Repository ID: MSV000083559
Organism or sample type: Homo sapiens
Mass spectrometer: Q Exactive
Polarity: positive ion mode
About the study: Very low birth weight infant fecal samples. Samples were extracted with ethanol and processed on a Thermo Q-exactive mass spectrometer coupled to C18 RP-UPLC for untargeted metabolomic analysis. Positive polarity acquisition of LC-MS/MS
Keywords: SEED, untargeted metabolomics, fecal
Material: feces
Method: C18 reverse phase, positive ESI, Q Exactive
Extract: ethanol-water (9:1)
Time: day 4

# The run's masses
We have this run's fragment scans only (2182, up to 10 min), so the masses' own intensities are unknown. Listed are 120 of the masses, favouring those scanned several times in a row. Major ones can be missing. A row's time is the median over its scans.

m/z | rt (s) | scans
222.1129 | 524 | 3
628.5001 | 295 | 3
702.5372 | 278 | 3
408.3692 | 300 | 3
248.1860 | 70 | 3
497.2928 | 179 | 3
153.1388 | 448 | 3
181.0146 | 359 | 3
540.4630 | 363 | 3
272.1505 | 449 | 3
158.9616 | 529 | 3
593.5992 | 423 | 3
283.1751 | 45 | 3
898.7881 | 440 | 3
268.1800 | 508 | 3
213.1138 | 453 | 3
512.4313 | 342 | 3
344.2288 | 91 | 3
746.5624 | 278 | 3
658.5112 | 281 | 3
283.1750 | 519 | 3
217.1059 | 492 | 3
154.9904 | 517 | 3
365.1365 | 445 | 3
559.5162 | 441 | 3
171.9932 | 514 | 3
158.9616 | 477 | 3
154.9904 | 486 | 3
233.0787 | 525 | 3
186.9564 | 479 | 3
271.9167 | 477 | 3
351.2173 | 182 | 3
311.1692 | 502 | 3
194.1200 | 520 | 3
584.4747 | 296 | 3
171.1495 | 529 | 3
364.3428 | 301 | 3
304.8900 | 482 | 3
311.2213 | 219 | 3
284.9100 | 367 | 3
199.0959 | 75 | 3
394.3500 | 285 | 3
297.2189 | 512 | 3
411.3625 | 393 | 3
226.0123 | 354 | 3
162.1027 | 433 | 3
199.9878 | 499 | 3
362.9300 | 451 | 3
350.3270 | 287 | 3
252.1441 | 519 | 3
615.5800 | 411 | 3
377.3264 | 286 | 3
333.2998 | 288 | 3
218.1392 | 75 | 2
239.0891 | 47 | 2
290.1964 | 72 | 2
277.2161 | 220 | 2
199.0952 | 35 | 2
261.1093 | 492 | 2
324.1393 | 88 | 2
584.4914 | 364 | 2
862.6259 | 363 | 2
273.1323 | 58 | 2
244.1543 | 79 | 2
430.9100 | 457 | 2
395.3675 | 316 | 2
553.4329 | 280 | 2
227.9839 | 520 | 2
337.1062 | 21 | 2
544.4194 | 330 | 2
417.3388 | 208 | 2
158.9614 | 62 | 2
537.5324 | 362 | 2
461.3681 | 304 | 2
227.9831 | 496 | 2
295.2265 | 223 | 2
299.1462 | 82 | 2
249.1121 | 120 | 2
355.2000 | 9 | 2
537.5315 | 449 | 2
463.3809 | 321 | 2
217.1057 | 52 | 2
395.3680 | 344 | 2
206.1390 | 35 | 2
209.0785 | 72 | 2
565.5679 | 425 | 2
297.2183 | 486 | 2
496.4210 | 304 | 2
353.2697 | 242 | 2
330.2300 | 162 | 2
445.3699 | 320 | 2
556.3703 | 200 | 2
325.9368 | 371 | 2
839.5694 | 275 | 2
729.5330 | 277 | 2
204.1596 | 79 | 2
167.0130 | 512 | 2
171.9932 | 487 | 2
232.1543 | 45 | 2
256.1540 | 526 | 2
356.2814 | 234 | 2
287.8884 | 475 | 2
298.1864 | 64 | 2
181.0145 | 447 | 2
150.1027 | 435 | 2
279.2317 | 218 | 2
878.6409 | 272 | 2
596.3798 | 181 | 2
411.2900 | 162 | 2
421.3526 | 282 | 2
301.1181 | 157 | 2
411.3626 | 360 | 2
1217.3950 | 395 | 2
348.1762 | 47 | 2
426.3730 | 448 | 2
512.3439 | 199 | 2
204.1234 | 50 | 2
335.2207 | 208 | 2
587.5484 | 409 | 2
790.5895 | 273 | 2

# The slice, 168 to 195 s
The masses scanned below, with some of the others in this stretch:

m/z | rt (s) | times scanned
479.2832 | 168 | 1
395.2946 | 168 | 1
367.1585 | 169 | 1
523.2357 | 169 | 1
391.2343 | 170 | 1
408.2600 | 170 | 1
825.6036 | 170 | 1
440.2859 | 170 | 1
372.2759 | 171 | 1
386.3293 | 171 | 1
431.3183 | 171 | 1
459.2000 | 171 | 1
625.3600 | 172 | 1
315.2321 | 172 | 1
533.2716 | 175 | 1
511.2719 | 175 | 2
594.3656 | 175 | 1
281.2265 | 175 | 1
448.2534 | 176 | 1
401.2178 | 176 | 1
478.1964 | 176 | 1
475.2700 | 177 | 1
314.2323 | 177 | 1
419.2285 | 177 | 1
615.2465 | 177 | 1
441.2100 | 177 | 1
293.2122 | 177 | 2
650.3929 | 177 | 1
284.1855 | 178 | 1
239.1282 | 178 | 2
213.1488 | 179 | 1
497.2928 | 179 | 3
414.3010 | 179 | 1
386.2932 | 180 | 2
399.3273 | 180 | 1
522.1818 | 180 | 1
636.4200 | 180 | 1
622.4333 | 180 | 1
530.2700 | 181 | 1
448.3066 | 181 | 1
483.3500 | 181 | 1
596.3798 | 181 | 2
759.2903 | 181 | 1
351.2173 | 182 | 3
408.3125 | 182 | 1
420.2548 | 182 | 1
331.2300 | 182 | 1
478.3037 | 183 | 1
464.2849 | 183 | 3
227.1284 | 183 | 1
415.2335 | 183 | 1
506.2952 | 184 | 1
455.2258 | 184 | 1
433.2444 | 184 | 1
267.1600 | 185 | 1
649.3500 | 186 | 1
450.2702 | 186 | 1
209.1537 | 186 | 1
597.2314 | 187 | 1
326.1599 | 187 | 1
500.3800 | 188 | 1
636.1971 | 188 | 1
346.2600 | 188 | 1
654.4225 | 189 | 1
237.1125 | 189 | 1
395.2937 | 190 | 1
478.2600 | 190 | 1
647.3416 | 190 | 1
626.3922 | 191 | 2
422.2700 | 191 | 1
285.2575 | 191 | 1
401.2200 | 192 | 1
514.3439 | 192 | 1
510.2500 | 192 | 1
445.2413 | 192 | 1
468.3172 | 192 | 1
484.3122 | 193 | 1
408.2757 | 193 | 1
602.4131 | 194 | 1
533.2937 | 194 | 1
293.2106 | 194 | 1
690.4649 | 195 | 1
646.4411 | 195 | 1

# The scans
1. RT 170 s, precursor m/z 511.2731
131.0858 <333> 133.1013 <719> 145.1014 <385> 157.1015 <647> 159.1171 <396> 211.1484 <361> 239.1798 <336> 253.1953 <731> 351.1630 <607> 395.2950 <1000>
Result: Ion C27H43O7S+, likely [M+H]+ of C27H42O7S; structure open. Estimated probability 0.75.
Peak assignments: 131.0858: C10H11+ | 133.1013: C10H13+ | 145.1014: C11H13+ | 157.1015: C12H13+ | 159.1171: C12H15+ | 211.1484: C16H19+ | 239.1798: C18H23+ | 253.1953: C19H25+ | 351.1630: C19H27O4S+ (C8H16O3 lost)

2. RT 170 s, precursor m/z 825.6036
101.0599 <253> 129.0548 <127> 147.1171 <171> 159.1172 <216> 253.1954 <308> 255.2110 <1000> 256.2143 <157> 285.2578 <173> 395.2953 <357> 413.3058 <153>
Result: Tentative composition C54H81O6+. Estimated probability 0.63.
Peak assignments: 101.0599: C5H9O2+ | 129.0548: C6H9O3+ | 147.1171: C11H15+ | 159.1172: C12H15+ | 253.1954: C19H25+ | 255.2110: C19H27+ | 285.2578: C21H33+ | 395.2953: C27H39O2+ | 413.3058: C27H41O3+

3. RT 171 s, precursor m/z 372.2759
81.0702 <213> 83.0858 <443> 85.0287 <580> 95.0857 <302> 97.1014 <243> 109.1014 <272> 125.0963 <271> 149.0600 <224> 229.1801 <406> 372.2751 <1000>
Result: Level 3: CAR 13:1;O | C20H37NO5 | [M+H]+.
Peak assignments: 81.0702: C6H9+ | 83.0858: C6H11+ | 85.0287: C4H5O2+ | 95.0857: C7H11+ | 97.1014: C7H13+ | 109.1014: C8H13+ | 125.0963: C8H13O+ | 149.0600: C9H9O2+ | 229.1801: C13H25O3+ (C7H13NO2 lost) | 372.2751: C20H38NO5+ precursor

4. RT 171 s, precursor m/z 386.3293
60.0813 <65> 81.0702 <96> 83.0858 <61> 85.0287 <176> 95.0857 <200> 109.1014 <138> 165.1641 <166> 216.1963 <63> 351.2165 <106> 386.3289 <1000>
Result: Low-mass fragments fit 165.1641 C12H21+, 109.1014 C8H13+, 95.0857 C7H11+, 85.0287 C4H5O2+, 83.0858 C6H11+, 81.0702 C6H9+, 60.0813 C3H10N+. Commonly read as 85.0287 (the acylcarnitine marker), though other structures fit. No formula scored well. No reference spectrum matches.

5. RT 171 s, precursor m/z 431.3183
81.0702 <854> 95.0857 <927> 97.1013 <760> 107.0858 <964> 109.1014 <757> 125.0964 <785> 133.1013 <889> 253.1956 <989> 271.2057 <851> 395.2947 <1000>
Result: Tentative composition C27H43O4+. Estimated probability 0.56.
Peak assignments: 81.0702: C6H9+ | 95.0857: C7H11+ | 97.1013: C7H13+ | 107.0858: C8H11+ | 109.1014: C8H13+ | 125.0964: C8H13O+ | 133.1013: C10H13+ | 253.1956: C19H25+ (C8H18O4 lost) | 271.2057: C19H27O+ (C8H16O3 lost) | 395.2947: C27H39O2+ (2 H2O lost)

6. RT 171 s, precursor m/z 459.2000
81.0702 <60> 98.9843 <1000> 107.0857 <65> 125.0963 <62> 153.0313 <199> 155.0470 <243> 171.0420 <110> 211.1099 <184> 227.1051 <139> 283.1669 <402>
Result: Precursor loses C6H8O6 to 283.1669. Low-mass fragments fit 107.0857 C8H11+, 81.0702 C6H9+. Ranked ion formulas (unconfirmed): C18H36O11P+ 0.32; C23H32NaO8+ 0.08. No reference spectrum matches.

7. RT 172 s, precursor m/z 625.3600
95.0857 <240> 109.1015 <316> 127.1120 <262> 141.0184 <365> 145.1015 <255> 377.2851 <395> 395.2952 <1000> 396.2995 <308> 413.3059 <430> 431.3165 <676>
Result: Low-mass fragments fit 145.1015 C11H13+, 109.1015 C8H13+, 95.0857 C7H11+. No formula scored well. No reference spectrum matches.

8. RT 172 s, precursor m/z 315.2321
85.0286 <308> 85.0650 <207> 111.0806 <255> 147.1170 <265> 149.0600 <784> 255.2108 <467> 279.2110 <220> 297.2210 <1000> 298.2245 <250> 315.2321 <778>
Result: Ion formula C21H31O2+; adduct and structure open. Estimated probability 1.00.
Peak assignments: 85.0286: C4H5O2+ | 85.0650: C5H9O+ | 111.0806: C7H11O+ | 147.1170: C11H15+ (C10H16O2 lost) | 149.0600: C9H9O2+ (C12H22 lost) | 255.2108: C19H27+ (C2H4O2 lost) | 279.2110: C21H27+ (2 H2O lost) | 297.2210: C21H29O+ (H2O lost) | 315.2321: C21H31O2+ precursor

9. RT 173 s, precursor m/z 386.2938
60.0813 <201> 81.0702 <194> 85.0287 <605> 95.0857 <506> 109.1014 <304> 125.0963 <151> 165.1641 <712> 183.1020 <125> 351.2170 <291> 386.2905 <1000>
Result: Low-mass fragments fit 165.1641 C12H21+, 109.1014 C8H13+, 95.0857 C7H11+, 85.0287 C4H5O2+, 81.0702 C6H9+, 60.0813 C3H10N+. Commonly read as 85.0287 (the acylcarnitine marker), though other structures fit. No formula scored well. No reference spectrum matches.

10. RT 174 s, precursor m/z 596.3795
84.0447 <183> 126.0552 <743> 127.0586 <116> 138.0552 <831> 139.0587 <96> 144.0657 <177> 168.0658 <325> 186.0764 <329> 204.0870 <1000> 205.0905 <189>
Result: Tentatively CC(=O)NC1C(OC2CC3C4CCC(C(C)CCC(=O)O)C4(C)CCC3C3(C)CCC(O)CC23)OC(CO)C(O)C1O or a related isomer (C32H53NO9, [M+H]+). Estimated probability 0.52.
Ranked candidates for C32H53NO9 [M+H]+: CC(=O)NC1C(OC2CC3C4CCC(C(C)CCC(=O)O)C4(C)CCC3C3(C)CCC(O)CC23)OC(CO)C(O)C1O 11% | CC(=O)NC1C(OC2CCC3(C)C(C2)CC(O)C2C3CCC3(C)C(C(C)CCC(=O)O)CCC23)OC(CO)C(O)C1O 8% | CC(=O)NC1C(OC2CC3CC(O)CCC3(C)C3CCC4(C)C(C(C)CCC(=O)O)CCC4C23)OC(CO)C(O)C1O 5% | CC(=O)NC1C(OC2CCC3(C)C(CCC4C3CC(O)C3(C)C(C(C)CCC(=O)O)CCC43)C2)OC(CO)C(O)C1O 5% | CC(=O)NC1C(OC2CCC3(C)C(C2)C(O)CC2C4CCC(C(C)CCC(=O)O)C4(C)CCC23)OC(CO)C(O)C1O 4% | something else 67%
Peak assignments: 84.0447: C4H6NO+ | 126.0552: C6H8NO2+ | 138.0552: C7H8NO2+ | 144.0657: C6H10NO3+ | 168.0658: C8H10NO3+ | 186.0764: C8H12NO4+ | 204.0870: C8H14NO5+

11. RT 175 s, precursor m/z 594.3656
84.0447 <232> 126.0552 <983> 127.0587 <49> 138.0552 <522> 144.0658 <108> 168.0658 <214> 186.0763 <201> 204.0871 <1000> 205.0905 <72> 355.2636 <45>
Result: Tentatively CC(=O)NC1C(OC2C=C3CC(O)CCC3(C)C3CCC4(C)C(C(C)CCC(=O)O)CCC4C23)OC(CO)C(O)C1O or a related isomer (C32H51NO9, [M+H]+). Estimated probability 0.51.
Ranked candidates: CC(=O)NC1C(OC2C=C3CC(O)CCC3(C)C3CCC4(C)C(C(C)CCC(=O)O)CCC4C23)OC(CO)C(O)C1O as [M+H]+ 34% | CC(=O)NC1C(OC2CCC3(C)C(C2)C(O)C(O)C2C4CCC(C(C)CCC(=O)O)C4(C)CCC23)OC(CO)C(O)C1O as [M+H-H2O]+ 8% | something else 58%
Peak assignments: 84.0447: C4H6NO+ | 126.0552: C6H8NO2+ | 138.0552: C7H8NO2+ | 144.0658: C6H10NO3+ | 168.0658: C8H10NO3+ | 186.0763: C8H12NO4+ | 204.0871: C8H14NO5+ | 355.2636: C24H35O2+

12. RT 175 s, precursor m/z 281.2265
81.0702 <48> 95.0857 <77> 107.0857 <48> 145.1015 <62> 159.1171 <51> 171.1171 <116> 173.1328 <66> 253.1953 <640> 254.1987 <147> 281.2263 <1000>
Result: Tentative composition C21H29+. Estimated probability 0.74.
Peak assignments: 81.0702: C6H9+ | 95.0857: C7H11+ (C14H18 lost) | 107.0857: C8H11+ (C13H18 lost) | 145.1015: C11H13+ (C10H16 lost) | 159.1171: C12H15+ (C9H14 lost) | 171.1171: C13H15+ (C8H14 lost) | 173.1328: C13H17+ (C8H12 lost) | 253.1953: C19H25+ (C2H4 lost) | 281.2263: C21H29+ precursor

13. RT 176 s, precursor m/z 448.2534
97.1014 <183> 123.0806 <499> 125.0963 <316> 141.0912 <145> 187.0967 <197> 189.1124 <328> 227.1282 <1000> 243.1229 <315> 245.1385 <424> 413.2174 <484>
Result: Tentative composition C21H38NO9+.
Peak assignments: 97.1014: C7H13+ | 123.0806: C8H11O+ | 125.0963: C8H13O+ | 141.0912: C8H13O2+ | 187.0967: C9H15O4+ | 189.1124: C9H17O4+ | 227.1282: C12H19O4+ | 243.1229: C12H19O5+ | 245.1385: C12H21O5+ | 413.2174: C21H33O8+ (H2O + NH3 lost)

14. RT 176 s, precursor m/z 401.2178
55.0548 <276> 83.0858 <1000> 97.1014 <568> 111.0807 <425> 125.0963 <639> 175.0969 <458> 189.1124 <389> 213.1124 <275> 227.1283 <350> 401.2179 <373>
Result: Tentative composition C20H33O8+. Estimated probability 0.70.
Peak assignments: 55.0548: C4H7+ | 83.0858: C6H11+ | 97.1014: C7H13+ | 111.0807: C7H11O+ | 125.0963: C8H13O+ | 175.0969: C8H15O4+ | 189.1124: C9H17O4+ | 213.1124: C11H17O4+ (C9H16O4 lost) | 227.1283: C12H19O4+ (C8H14O4 lost) | 401.2179: C20H33O8+ precursor

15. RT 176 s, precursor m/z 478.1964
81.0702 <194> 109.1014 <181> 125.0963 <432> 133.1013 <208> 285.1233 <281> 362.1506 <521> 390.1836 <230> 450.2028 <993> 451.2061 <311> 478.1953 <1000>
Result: Tentative composition C26H28N3O6+. Estimated probability 0.63.
Peak assignments: 81.0702: C6H9+ | 109.1014: C8H13+ | 125.0963: C8H13O+ | 133.1013: C10H13+ | 285.1233: C16H17N2O3+ (C10H11NO3 lost) | 362.1506: C21H20N3O3+ (C5H8O3 lost) | 450.2028: C25H28N3O5+ (CO lost) | 478.1953: C26H28N3O6+ precursor

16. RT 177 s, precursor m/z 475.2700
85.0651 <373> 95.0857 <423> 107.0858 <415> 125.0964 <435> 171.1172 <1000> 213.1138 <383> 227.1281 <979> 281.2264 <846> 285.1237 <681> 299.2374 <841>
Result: Precursor loses C6H8O6 to 299.2374. Low-mass fragments fit 171.1172 C13H15+, 125.0964 C8H13O+, 107.0858 C8H11+, 95.0857 C7H11+, 85.0651 C5H9O+. No formula scored well. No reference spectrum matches.

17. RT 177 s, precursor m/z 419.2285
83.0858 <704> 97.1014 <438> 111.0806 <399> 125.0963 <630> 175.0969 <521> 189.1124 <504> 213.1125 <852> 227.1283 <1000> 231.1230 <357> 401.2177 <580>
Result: Tentative composition C20H35O9+.
Peak assignments: 83.0858: C6H11+ | 97.1014: C7H13+ | 111.0806: C7H11O+ | 125.0963: C8H13O+ | 175.0969: C8H15O4+ | 189.1124: C9H17O4+ | 213.1125: C11H17O4+ | 227.1283: C12H19O4+ (C8H16O5 lost) | 231.1230: C11H19O5+ (C9H16O4 lost) | 401.2177: C20H33O8+ (H2O lost)

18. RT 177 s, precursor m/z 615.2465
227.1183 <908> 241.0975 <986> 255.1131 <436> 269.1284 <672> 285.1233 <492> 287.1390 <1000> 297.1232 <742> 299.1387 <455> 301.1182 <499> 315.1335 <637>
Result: Ion C33H35N4O8+, likely [M+H]+ of C33H34N4O8; structure open. Estimated probability 0.96.
Peak assignments: 227.1183: C14H15N2O+ | 241.0975: C14H13N2O2+ | 255.1131: C15H15N2O2+ | 269.1284: C16H17N2O2+ | 285.1233: C16H17N2O3+ | 287.1390: C16H19N2O3+ | 297.1232: C17H17N2O3+ | 299.1387: C17H19N2O3+ | 301.1182: C16H17N2O4+ | 315.1335: C17H19N2O4+

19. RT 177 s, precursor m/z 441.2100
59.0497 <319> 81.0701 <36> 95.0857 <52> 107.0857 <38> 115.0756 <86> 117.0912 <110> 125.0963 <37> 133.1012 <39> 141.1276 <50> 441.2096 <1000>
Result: Ion C20H34NaO9+, likely [M+Na]+ of C20H34O9; structure open. A better scan would help confirm this. Estimated probability 0.89.
Peak assignments: 59.0497: C3H7O+ | 81.0701: C6H9+ | 95.0857: C7H11+ | 107.0857: C8H11+ | 115.0756: C6H11O2+ | 117.0912: C6H13O2+ | 125.0963: C8H13O+ | 133.1012: C10H13+ | 141.1276: C9H17O+ | 441.2096: C20H34NaO9+ precursor

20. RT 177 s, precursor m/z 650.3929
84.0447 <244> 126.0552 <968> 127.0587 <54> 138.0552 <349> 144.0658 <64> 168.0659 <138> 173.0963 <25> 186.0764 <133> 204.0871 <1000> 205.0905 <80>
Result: Ion formula C35H56NO10+; adduct and structure open. Estimated probability 0.94.
Peak assignments: 84.0447: C4H6NO+ | 126.0552: C6H8NO2+ | 138.0552: C7H8NO2+ | 144.0658: C6H10NO3+ | 168.0659: C8H10NO3+ | 186.0764: C8H12NO4+ | 204.0871: C8H14NO5+

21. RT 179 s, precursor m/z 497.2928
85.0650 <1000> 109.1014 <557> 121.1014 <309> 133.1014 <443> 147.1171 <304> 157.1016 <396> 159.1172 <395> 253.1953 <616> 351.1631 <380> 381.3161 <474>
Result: Low-mass fragments fit 159.1172 C12H15+, 157.1016 C12H13+, 147.1171 C11H15+, 133.1014 C10H13+, 121.1014 C9H13+, 109.1014 C8H13+, 85.0650 C5H9O+. Ranked ion formulas (unconfirmed): C30H42ClN2O2+ 0.09. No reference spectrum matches.

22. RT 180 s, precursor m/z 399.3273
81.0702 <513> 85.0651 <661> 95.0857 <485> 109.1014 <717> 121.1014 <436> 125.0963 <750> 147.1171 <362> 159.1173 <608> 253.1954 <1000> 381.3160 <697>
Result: Ion formula C27H43O2+; adduct and structure open. Estimated probability 1.00.
Peak assignments: 81.0702: C6H9+ | 85.0651: C5H9O+ | 95.0857: C7H11+ | 109.1014: C8H13+ | 121.1014: C9H13+ | 125.0963: C8H13O+ | 147.1171: C11H15+ | 159.1173: C12H15+ | 253.1954: C19H25+ (C8H18O2 lost) | 381.3160: C27H41O+ (H2O lost)

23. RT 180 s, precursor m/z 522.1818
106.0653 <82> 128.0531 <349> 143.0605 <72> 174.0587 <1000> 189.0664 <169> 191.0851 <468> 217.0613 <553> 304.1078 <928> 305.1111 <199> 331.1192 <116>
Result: Ion C26H28N5O5S+, likely [M+H]+ of C26H27N5O5S; structure open. A better scan would help confirm this. Estimated probability 0.84.
Peak assignments: 106.0653: C7H8N+ | 128.0531: C6H10NS+ | 143.0605: C9H7N2+ | 174.0587: C7H12NO2S+ | 189.0664: C10H9N2O2+ | 331.1192: C19H15N4O2+ (C7H13NO3S lost)

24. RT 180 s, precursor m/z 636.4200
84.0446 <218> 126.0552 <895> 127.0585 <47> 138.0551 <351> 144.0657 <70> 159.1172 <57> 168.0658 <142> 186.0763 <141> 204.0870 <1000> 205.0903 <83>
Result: Low-mass fragments fit 159.1172 C12H15+, 144.0657 C6H10NO3+, 84.0446 C4H6NO+. Commonly read as 84.0446 (glutamate or glutamine fragment), though other structures fit. No formula scored well. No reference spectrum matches.

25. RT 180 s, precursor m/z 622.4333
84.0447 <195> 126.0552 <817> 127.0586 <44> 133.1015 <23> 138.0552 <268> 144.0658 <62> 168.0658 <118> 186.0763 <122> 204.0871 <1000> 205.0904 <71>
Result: Ion formula C35H60NO8+; adduct and structure open. Estimated probability 0.96.
Peak assignments: 84.0447: C4H6NO+ | 126.0552: C6H8NO2+ | 138.0552: C7H8NO2+ | 144.0658: C6H10NO3+ | 168.0658: C8H10NO3+ | 186.0763: C8H12NO4+ | 204.0871: C8H14NO5+

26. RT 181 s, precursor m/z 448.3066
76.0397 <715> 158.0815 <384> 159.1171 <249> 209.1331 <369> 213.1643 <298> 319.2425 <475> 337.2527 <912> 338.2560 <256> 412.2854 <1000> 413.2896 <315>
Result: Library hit: glycocholic acid; C26H43NO6; [M+H-H2O]+; CC(CCC(=O)NCC(=O)O)C1CCC2C3C(O)CC4CC(O)CCC4(C)C3CC(O)C12C. No standard was run, so an isomer is possible.
Peak assignments: 76.0397: C2H6NO2+ | 158.0815: C7H12NO3+ | 159.1171: C12H15+ | 209.1331: C16H17+ | 213.1643: C16H21+ | 319.2425: C24H31+ | 337.2527: C24H33O+ | 412.2854: C26H38NO3+ (2 H2O lost)

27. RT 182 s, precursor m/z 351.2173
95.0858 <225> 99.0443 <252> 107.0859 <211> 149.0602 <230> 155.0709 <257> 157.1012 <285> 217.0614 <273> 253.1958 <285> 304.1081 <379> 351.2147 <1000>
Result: Ion C18H32NaO5+, likely [M+Na]+ of C18H32O5; structure open. Estimated probability 0.71.
Peak assignments: 95.0858: C7H11+ | 99.0443: C5H7O2+ | 107.0859: C8H11+ | 149.0602: C9H9O2+ | 155.0709: C8H11O3+ (C10H21NaO2 lost) | 157.1012: C12H13+ | 351.2147: C18H32NaO5+ precursor

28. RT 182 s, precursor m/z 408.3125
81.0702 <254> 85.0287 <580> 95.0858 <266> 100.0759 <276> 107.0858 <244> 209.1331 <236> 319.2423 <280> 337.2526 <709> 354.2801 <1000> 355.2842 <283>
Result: Tentatively CC(CCC(N)=O)C1CCC2C3C(O)CC4CC(O)CCC4(C)C3CC(O)C12C or a related isomer (C24H41NO4, [M+H]+). Estimated probability 0.50.
Ranked candidates for C24H41NO4 [M+H]+: CC(CCC(N)=O)C1CCC2C3C(O)CC4CC(O)CCC4(C)C3CC(O)C12C 32% | something else 68%
Peak assignments: 81.0702: C6H9+ | 85.0287: C4H5O2+ | 95.0858: C7H11+ | 100.0759: C5H10NO+ | 107.0858: C8H11+ | 209.1331: C16H17+ | 319.2423: C24H31+ | 337.2526: C24H33O+ | 354.2801: C24H36NO+ (3 H2O lost)

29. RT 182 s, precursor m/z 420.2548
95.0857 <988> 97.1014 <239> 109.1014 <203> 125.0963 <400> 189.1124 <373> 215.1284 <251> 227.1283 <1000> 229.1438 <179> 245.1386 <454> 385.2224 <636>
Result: Low-mass fragments fit 109.1014 C8H13+, 97.1014 C7H13+, 95.0857 C7H11+. No formula scored well. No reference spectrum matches.

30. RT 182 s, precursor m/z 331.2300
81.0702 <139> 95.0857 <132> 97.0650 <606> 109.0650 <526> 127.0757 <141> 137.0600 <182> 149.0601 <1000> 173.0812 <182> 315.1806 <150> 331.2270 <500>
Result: Tentative composition C21H31O3+. Estimated probability 0.80.
Peak assignments: 81.0702: C6H9+ | 95.0857: C7H11+ | 97.0650: C6H9O+ | 109.0650: C7H9O+ | 127.0757: C7H11O2+ | 137.0600: C8H9O2+ (C13H22O lost) | 149.0601: C9H9O2+ (C12H22O lost) | 331.2270: C21H31O3+ precursor

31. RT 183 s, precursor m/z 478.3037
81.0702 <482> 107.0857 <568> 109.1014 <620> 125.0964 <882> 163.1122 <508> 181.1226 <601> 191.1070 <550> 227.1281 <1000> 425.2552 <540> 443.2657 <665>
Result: Ion C23H44NO9+, likely [M+NH4]+ of C23H40O9; structure open. A better scan would help confirm this. Estimated probability 0.73.
Peak assignments: 81.0702: C6H9+ | 107.0857: C8H11+ | 109.1014: C8H13+ | 125.0964: C8H13O+ | 163.1122: C11H15O+ | 181.1226: C11H17O2+ | 191.1070: C12H15O2+ | 227.1281: C12H19O4+ | 425.2552: C23H37O7+ (2 H2O + NH3 lost) | 443.2657: C23H39O8+ (H2O + NH3 lost)

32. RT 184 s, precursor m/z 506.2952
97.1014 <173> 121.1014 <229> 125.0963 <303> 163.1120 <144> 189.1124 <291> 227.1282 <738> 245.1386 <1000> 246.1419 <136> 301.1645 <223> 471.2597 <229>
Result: Tentative composition C24H44NO10+. Estimated probability 0.88.
Peak assignments: 97.1014: C7H13+ | 121.1014: C9H13+ | 125.0963: C8H13O+ | 163.1120: C11H15O+ | 189.1124: C9H17O4+ | 227.1282: C12H19O4+ | 245.1386: C12H21O5+ | 301.1645: C15H25O6+ | 471.2597: C24H39O9+ (H2O + NH3 lost)

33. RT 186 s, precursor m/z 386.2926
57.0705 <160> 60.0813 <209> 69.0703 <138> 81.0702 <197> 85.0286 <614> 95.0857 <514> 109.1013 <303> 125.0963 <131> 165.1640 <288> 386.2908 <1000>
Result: acylcarnitine; CAR 14:1;O; C21H39NO5; [M+H]+. The places of the oxygens and of any double bond are not determined.
Peak assignments: 57.0705: C4H9+ | 60.0813: C3H10N+ | 69.0703: C5H9+ | 81.0702: C6H9+ | 85.0286: C4H5O2+ | 95.0857: C7H11+ | 109.1013: C8H13+ | 125.0963: C8H13O+ | 165.1640: C12H21+ | 386.2908: C21H40NO5+ precursor

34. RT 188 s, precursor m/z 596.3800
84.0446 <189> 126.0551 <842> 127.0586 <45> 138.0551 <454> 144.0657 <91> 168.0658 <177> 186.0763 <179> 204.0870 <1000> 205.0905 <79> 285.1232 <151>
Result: Tentatively CC(=O)NC1C(OC2CC3C4CCC(C(C)CCC(=O)O)C4(C)CCC3C3(C)CCC(O)CC23)OC(CO)C(O)C1O or a related isomer (C32H53NO9, [M+H]+). Estimated probability 0.52.
Ranked candidates for C32H53NO9 [M+H]+: CC(=O)NC1C(OC2CC3C4CCC(C(C)CCC(=O)O)C4(C)CCC3C3(C)CCC(O)CC23)OC(CO)C(O)C1O 11% | CC(=O)NC1C(OC2CCC3(C)C(C2)CC(O)C2C3CCC3(C)C(C(C)CCC(=O)O)CCC23)OC(CO)C(O)C1O 8% | CC(=O)NC1C(OC2CC3CC(O)CCC3(C)C3CCC4(C)C(C(C)CCC(=O)O)CCC4C23)OC(CO)C(O)C1O 5% | CC(=O)NC1C(OC2CCC3(C)C(CCC4C3CC(O)C3(C)C(C(C)CCC(=O)O)CCC43)C2)OC(CO)C(O)C1O 5% | CC(=O)NC1C(OC2CCC3(C)C(C2)C(O)CC2C4CCC(C(C)CCC(=O)O)C4(C)CCC23)OC(CO)C(O)C1O 4% | something else 67%
Peak assignments: 84.0446: C4H6NO+ | 126.0551: C6H8NO2+ | 138.0551: C7H8NO2+ | 144.0657: C6H10NO3+ | 168.0658: C8H10NO3+ | 186.0763: C8H12NO4+ | 204.0870: C8H14NO5+

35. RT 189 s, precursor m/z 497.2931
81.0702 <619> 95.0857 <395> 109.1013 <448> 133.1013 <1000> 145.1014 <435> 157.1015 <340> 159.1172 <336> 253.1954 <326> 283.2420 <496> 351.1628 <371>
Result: Low-mass fragments fit 159.1172 C12H15+, 157.1015 C12H13+, 145.1014 C11H13+, 133.1013 C10H13+, 109.1013 C8H13+, 95.0857 C7H11+, 81.0702 C6H9+. Ranked ion formulas (unconfirmed): C27H45O6S+ 0.48; C30H41O6+ 0.44. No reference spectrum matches.

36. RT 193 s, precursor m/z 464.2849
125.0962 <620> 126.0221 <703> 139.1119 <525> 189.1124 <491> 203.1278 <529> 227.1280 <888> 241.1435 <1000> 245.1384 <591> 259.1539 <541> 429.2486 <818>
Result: Tentative composition C22H42NO9+.
Peak assignments: 125.0962: C8H13O+ | 139.1119: C9H15O+ | 189.1124: C9H17O4+ | 203.1278: C10H19O4+ | 227.1280: C12H19O4+ | 241.1435: C13H21O4+ | 245.1384: C12H21O5+ | 259.1539: C13H23O5+ | 429.2486: C22H37O8+ (H2O + NH3 lost)

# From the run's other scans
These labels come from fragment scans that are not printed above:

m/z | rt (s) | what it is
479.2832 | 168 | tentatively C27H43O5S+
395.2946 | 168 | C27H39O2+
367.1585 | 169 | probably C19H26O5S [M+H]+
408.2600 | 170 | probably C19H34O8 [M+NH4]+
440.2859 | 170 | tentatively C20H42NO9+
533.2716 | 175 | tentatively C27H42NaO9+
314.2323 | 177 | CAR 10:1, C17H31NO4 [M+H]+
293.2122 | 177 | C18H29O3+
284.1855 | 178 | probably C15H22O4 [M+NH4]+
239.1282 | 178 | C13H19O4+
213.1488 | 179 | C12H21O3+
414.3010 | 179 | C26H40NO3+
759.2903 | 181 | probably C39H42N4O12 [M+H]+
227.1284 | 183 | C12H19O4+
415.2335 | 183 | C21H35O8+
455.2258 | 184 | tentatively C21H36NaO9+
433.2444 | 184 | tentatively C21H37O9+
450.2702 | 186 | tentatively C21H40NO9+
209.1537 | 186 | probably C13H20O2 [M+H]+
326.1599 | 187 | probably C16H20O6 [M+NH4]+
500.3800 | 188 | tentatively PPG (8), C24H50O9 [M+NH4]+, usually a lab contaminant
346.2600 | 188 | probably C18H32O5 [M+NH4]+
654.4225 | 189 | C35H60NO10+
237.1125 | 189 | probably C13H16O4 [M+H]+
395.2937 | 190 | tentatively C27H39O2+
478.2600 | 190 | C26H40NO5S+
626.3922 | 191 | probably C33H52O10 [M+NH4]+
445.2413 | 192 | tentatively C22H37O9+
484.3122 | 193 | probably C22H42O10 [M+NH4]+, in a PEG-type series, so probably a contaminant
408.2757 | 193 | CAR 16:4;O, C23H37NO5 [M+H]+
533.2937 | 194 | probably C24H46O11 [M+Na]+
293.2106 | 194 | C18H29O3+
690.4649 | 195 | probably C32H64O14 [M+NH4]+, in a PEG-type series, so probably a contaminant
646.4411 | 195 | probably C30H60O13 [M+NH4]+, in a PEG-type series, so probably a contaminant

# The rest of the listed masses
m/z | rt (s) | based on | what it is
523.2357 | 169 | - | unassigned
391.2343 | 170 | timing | probably [M+H]+ of the molecule that gives 408.2600 (C19H34O8)
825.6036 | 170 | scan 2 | tentatively C54H81O6+
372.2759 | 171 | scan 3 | CAR 13:1;O, C20H37NO5 [M+H]+
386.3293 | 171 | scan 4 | unassigned
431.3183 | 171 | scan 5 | tentatively C27H43O4+
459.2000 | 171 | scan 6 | unassigned
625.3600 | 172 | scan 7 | unassigned
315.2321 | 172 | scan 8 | C21H31O2+
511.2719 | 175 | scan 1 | probably C27H42O7S [M+H]+
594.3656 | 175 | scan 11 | tentatively CC(=O)NC1C(OC2C=C3CC(O)CCC3(C)C3CCC4(C)C(C(C)CCC(=O)O)CCC4C23)OC(CO)C(O)C1O or an isomer, C32H51NO9 [M+H]+
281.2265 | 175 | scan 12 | tentatively C21H29+
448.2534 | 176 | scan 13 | tentatively C21H38NO9+
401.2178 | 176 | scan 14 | tentatively C20H33O8+
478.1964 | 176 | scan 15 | tentatively C26H28N3O6+
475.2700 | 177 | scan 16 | unassigned
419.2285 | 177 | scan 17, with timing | probably [M+H]+ of the molecule that gives 441.2100 (C20H34O9)
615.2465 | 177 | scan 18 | probably C33H34N4O8 [M+H]+
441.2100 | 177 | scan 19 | probably C20H34O9 [M+Na]+
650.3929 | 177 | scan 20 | C35H56NO10+
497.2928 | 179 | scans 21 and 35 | unassigned
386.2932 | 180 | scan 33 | CAR 14:1;O, C21H39NO5 [M+H]+
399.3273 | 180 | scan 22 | C27H43O2+
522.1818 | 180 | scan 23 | probably C26H27N5O5S [M+H]+
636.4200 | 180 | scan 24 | unassigned
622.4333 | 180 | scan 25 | C35H60NO8+
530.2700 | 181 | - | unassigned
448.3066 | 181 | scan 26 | putatively glycocholic acid, C26H43NO6 [M+H-H2O]+
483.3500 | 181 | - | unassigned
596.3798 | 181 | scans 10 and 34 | tentatively CC(=O)NC1C(OC2CC3C4CCC(C(C)CCC(=O)O)C4(C)CCC3C3(C)CCC(O)CC23)OC(CO)C(O)C1O or an isomer, C32H53NO9 [M+H]+
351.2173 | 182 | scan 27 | probably C18H32O5 [M+Na]+
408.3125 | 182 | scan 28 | tentatively CC(CCC(N)=O)C1CCC2C3C(O)CC4CC(O)CCC4(C)C3CC(O)C12C or an isomer, C24H41NO4 [M+H]+
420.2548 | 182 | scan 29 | unassigned
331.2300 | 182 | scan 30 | tentatively C21H31O3+
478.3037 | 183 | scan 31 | probably C23H40O9 [M+NH4]+
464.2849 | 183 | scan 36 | tentatively C22H42NO9+
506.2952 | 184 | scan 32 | tentatively C24H44NO10+
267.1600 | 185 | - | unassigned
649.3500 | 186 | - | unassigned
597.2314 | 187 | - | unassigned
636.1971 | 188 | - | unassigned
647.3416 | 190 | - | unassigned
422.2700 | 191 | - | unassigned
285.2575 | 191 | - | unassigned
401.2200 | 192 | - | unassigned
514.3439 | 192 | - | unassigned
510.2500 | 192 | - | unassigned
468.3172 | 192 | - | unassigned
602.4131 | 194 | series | probably a PEG-type polymer or detergent, in a series 44.026 Da apart in neutral mass

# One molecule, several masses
- At 170 s, 2 masses probably come from one molecule, C19H34O8: 408.2600 [M+NH4]+ and 391.2343 [M+H]+.
- At 177 s, 2 masses probably come from one molecule, C20H34O9: 441.2100 [M+Na]+ and 419.2285 [M+H]+.